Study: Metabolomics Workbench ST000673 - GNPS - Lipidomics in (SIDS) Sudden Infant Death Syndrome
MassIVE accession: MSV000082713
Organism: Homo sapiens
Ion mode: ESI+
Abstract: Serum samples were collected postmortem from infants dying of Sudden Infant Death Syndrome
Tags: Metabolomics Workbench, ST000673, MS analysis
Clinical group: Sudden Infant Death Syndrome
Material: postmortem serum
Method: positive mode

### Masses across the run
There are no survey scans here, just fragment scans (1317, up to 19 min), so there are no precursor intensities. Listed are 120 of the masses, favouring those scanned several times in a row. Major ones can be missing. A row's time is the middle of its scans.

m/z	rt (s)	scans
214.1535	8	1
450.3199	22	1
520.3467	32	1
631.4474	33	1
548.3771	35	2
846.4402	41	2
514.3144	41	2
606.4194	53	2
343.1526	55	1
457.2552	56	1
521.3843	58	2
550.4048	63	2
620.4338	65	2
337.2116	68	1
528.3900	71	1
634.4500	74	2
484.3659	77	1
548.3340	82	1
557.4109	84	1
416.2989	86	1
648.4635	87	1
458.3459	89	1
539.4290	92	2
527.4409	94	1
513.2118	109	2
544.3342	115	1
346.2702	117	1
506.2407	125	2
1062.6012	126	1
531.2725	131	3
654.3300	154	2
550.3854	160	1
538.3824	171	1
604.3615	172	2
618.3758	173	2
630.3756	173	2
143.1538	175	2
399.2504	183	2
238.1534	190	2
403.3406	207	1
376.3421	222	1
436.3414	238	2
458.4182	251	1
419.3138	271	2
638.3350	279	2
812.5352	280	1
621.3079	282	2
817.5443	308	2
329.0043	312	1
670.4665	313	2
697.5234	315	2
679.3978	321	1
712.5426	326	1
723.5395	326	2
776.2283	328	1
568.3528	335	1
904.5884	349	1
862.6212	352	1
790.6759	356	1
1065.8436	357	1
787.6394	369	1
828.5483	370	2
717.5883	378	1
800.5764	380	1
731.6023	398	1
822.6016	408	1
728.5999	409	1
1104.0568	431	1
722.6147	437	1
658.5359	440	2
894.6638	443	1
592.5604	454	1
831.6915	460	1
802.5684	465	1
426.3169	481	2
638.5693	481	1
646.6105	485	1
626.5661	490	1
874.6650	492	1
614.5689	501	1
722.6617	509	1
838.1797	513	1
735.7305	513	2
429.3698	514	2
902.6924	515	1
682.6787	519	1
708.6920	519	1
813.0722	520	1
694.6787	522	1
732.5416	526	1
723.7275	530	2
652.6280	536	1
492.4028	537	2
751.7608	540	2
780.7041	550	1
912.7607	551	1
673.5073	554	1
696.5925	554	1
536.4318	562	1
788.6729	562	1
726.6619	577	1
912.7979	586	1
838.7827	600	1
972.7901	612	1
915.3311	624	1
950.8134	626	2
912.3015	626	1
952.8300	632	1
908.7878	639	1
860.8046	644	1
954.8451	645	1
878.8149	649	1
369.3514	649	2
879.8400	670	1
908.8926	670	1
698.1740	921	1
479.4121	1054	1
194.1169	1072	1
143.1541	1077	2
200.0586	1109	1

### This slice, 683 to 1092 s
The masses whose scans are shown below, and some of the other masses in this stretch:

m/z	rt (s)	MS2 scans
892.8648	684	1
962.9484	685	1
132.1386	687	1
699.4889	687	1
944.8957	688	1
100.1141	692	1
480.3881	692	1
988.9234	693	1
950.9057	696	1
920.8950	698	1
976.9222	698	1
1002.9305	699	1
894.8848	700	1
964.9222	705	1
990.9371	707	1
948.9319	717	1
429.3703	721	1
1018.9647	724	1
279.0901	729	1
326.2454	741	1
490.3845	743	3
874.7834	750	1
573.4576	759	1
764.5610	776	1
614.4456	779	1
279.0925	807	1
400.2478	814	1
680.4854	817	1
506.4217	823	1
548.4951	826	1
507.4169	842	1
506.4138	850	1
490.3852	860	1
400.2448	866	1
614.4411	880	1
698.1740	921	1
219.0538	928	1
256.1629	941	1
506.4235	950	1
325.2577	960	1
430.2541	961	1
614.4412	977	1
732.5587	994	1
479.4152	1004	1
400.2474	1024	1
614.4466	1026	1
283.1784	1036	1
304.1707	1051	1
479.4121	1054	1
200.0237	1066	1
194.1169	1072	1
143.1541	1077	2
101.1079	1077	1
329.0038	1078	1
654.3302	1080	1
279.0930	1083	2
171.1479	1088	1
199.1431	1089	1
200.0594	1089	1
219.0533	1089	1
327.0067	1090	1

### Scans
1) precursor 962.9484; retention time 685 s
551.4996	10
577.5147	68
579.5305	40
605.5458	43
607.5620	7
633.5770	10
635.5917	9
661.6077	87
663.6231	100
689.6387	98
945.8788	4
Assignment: Tentative composition C62H124NO5+.

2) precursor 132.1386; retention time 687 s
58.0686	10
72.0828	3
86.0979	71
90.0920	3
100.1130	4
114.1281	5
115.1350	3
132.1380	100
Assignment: The ion is C7H18NO+.

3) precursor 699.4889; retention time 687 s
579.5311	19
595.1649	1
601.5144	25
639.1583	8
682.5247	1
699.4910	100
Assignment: Ion C37H73NaO8P+, likely [M+Na]+ of C37H73O8P; structure open. (p = 0.81). Class: Glycerophospholipids.
Peak assignments:
- 699.4910 = C37H73NaO8P+ precursor
- 601.5144 = C37H70NaO4+ (loss of H3PO4)
- 579.5311 = C35H72NaO4+

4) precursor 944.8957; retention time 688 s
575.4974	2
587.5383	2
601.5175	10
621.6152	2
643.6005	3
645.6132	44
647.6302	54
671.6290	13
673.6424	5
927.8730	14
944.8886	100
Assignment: Neutral losses: NH3 to 927.8730. No confident formula. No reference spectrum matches. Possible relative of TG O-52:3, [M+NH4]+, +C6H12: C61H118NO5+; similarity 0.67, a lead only.

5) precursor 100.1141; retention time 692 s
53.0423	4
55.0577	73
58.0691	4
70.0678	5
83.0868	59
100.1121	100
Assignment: Neutral losses: NH3 to 83.0868, C2H7N to 55.0577. No confident formula. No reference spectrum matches.

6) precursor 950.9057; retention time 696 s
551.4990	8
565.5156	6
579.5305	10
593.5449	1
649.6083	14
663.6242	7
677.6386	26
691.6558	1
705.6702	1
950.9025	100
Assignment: [M+NH4]+ of TG 57:0, C60H116O6 (rule-based lipid annotation).
Peak assignments:
- 950.9025 = C60H120NO6+ precursor
- 691.6558 = C45H87O4+
- 677.6386 = C44H85O4+
- 663.6242 = C43H83O4+
- 649.6083 = C42H81O4+
- 579.5305 = C37H71O4+
- 565.5156 = C36H69O4+
- 551.4990 = C35H67O4+

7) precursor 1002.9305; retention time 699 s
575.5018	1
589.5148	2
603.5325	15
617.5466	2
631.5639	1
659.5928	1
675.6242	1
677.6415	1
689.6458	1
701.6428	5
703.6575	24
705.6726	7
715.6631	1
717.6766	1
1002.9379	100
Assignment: Tentative composition C64H124NO6+.
Peak assignments:
- 1002.9379 = C64H124NO6+ precursor
- 715.6631 = C47H87O4+
- 705.6726 = C46H89O4+
- 703.6575 = C46H87O4+
- 701.6428 = C46H85O4+
- 689.6458 = C45H85O4+
- 631.5639 = C41H75O4+
- 617.5466 = C40H73O4+
- 603.5325 = C39H71O4+
- 589.5148 = C38H69O4+

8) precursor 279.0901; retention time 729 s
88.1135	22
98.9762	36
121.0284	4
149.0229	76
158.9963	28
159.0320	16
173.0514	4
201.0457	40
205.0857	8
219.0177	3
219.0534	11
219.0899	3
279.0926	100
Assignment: The ion is C18H16OP+. Much of the strong signal is not assigned to this ion.

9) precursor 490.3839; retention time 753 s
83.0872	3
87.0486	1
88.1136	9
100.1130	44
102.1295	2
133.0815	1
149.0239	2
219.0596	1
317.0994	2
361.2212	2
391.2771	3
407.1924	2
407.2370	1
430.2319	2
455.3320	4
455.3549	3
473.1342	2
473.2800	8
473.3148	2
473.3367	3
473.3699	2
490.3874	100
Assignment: Tentative composition C30H52NO4+. This scan alone may not settle the call. (p = 0.69).
Peak assignments:
- 490.3874 = C30H52NO4+ precursor
- 455.3549 = C30H47O3+ (loss of H2O + NH3)
- 149.0239 = C8H5O3+
- 100.1130 = C6H14N+

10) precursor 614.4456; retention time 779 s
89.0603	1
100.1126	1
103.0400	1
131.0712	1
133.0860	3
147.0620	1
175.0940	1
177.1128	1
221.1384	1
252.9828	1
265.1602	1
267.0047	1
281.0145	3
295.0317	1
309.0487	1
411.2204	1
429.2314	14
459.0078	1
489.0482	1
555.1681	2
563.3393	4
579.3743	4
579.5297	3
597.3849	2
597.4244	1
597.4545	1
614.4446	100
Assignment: [M+NH4]+ of C30H60O11; a weak lead is CCCCCCCCCCCCOCCOCCOCCOCCOCCOCCOCCOCCOCC(=O)O or something close to it.

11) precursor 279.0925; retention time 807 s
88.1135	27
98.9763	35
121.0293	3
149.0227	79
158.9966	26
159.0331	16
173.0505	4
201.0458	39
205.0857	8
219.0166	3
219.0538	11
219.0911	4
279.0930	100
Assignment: The ion is C18H16OP+. Much of the strong signal is not assigned to this ion.

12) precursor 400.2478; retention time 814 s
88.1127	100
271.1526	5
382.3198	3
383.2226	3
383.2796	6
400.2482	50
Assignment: By mass alone: 88.1127 C5H14N+. Tentative formulas, best first: C24H34NO4+ 0.62; C21H38NO4S+ 0.38. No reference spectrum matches.

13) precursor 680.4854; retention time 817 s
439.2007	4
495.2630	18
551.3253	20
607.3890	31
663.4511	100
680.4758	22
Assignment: Tentative formulas, best first: C42H66NO6+ 0.12. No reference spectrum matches.

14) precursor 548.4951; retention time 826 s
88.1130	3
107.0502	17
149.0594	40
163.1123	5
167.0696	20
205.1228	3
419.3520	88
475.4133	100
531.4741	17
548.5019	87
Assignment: By mass alone: 163.1123 C11H15O+, 107.0502 C7H7O+. No confident formula. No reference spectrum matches.

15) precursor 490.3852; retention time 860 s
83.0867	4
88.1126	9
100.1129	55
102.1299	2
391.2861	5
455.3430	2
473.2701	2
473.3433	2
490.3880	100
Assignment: Ion C30H52NO4+, likely [M+H]+ of C30H51NO4; structure open. (p = 0.86).
Peak assignments:
- 490.3880 = C30H52NO4+ precursor
- 100.1129 = C6H14N+
- 88.1126 = C5H14N+

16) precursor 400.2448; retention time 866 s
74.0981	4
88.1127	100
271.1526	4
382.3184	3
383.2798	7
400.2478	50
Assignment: By mass alone: 88.1127 C5H14N+. Tentative formulas, best first: C17H39NO7P+ 0.31. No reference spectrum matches.

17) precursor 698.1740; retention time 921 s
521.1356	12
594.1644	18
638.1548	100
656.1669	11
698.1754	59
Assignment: Neutral losses: C2H2O to 656.1669, C2H4O2 to 638.1548. Tentative formulas, best first: C26H36NO21+ 0.19. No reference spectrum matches.

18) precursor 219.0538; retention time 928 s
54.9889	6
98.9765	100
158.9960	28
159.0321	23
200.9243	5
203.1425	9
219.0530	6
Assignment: Likely metal adduct ion. (p = 0.60)

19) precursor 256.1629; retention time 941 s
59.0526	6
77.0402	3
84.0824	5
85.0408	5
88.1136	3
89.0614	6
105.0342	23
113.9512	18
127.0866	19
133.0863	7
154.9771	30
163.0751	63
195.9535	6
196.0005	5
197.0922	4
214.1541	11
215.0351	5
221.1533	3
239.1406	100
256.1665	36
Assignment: Tentative composition C12H22N3O3+. (p = 0.87).
Peak assignments:
- 256.1665 = C12H22N3O3+ precursor
- 239.1406 = C12H19N2O3+ (loss of NH3)
- 214.1541 = C10H20N3O2+ (loss of C2H2O)
- 197.0922 = C9H13N2O3+ (loss of C3H9N)
- 163.0751 = C10H11O2+
- 127.0866 = C6H11N2O+
- 105.0342 = C7H5O+

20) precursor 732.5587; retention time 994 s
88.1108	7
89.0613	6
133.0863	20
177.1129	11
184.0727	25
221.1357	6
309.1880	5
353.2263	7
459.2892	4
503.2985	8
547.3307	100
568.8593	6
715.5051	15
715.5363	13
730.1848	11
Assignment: Neutral losses: NH3 to 715.5363. By mass alone: 88.1108 C5H14N+. No confident formula. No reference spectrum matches.

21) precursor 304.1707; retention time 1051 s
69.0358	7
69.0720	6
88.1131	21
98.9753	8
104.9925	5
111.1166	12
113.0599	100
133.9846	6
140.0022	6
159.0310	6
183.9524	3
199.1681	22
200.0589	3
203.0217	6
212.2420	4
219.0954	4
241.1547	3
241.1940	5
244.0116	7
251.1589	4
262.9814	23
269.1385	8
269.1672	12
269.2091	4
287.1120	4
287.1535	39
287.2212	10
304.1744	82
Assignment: By mass alone: 111.1166 C8H15+, 88.1131 C5H14N+. No confident formula. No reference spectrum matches.

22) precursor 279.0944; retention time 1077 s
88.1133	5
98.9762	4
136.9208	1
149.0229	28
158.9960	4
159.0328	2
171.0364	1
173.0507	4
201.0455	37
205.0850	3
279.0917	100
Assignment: Likely Triphenylphosphine oxide, O=P(c1ccccc1)(c1ccccc1)c1ccccc1 or a close isomer (C18H15OP, [M+H]+).

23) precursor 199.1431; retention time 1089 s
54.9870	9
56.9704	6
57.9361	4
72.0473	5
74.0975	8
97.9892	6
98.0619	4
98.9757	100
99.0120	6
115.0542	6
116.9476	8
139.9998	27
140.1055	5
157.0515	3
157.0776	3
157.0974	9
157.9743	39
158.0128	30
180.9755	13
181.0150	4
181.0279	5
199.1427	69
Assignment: Tentative composition C10H19N2O2+. The call may need more than this one scan. Much of the strong signal is not assigned to this ion.

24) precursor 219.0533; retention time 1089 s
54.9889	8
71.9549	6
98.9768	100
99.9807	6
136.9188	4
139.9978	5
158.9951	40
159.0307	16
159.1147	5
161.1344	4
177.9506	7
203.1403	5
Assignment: Likely metal adduct ion. (p = 0.60)

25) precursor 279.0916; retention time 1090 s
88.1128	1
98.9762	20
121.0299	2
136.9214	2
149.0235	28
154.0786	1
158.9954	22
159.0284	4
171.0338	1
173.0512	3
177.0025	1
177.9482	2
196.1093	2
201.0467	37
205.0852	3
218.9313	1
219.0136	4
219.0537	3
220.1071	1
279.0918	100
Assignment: Triphenylphosphine oxide, O=P(c1ccccc1)(c1ccccc1)c1ccccc1 or a close isomer (C18H15OP, [M+H]+).

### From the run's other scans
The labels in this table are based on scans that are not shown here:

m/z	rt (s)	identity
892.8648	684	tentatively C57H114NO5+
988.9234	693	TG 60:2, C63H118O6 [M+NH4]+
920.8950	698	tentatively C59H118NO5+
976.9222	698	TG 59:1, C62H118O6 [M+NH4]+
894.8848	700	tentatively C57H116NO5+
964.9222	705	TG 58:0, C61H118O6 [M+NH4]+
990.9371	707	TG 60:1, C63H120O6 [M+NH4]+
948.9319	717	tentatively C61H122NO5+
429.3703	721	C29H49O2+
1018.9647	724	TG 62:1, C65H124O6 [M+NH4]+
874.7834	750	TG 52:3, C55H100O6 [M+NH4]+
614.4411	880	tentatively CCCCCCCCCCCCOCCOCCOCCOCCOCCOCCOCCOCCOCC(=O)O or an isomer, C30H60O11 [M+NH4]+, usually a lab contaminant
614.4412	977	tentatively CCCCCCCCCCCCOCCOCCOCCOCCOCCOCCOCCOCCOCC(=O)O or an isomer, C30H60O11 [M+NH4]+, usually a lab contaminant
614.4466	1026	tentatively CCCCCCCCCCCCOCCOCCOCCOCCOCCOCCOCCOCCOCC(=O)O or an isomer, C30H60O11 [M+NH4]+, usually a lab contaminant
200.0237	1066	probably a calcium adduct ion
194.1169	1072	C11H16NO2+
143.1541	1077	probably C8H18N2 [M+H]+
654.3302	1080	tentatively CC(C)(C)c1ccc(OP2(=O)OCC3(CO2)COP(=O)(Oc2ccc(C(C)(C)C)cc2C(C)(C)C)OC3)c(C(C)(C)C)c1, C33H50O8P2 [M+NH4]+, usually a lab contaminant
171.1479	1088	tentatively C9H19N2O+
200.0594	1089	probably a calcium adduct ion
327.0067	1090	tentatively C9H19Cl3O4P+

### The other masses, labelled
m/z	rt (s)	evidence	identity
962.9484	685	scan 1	tentatively C62H124NO5+
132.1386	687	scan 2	probably C7H18NO+
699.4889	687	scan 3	probably C37H73O8P [M+Na]+
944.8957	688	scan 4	unknown
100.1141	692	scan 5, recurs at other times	unknown (perhaps background, or a peak's tail)
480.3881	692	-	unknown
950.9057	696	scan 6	TG 57:0, C60H116O6 [M+NH4]+
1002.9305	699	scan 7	tentatively C64H124NO6+
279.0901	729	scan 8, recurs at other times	probably C18H16OP+ (the spectrum may be mixed) (perhaps background, or a peak's tail)
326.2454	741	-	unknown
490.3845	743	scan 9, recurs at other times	tentatively C30H52NO4+ (perhaps background, or a peak's tail)
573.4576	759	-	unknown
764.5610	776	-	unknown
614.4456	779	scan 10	tentatively CCCCCCCCCCCCOCCOCCOCCOCCOCCOCCOCCOCCOCC(=O)O or an isomer, C30H60O11 [M+NH4]+, usually a lab contaminant
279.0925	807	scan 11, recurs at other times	probably C18H16OP+ (the spectrum may be mixed) (perhaps background, or a peak's tail)
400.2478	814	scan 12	unknown
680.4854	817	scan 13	unknown
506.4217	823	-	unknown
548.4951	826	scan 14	unknown
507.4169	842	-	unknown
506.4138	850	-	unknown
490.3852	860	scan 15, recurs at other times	probably C30H51NO4 [M+H]+ (perhaps background, or a peak's tail)
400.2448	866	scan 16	unknown
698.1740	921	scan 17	unknown
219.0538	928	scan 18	probably a metal adduct ion
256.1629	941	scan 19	tentatively C12H22N3O3+
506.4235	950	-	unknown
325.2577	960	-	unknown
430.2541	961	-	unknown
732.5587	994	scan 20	unknown
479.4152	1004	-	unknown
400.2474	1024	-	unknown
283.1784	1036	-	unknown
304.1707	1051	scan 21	unknown
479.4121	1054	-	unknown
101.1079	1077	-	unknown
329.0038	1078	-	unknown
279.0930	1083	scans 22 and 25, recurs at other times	likely Triphenylphosphine oxide or an isomer, C18H15OP [M+H]+, usually a lab contaminant (perhaps background, or a peak's tail)
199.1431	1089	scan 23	tentatively C10H19N2O2+ (the spectrum may be mixed)
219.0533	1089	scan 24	probably a metal adduct ion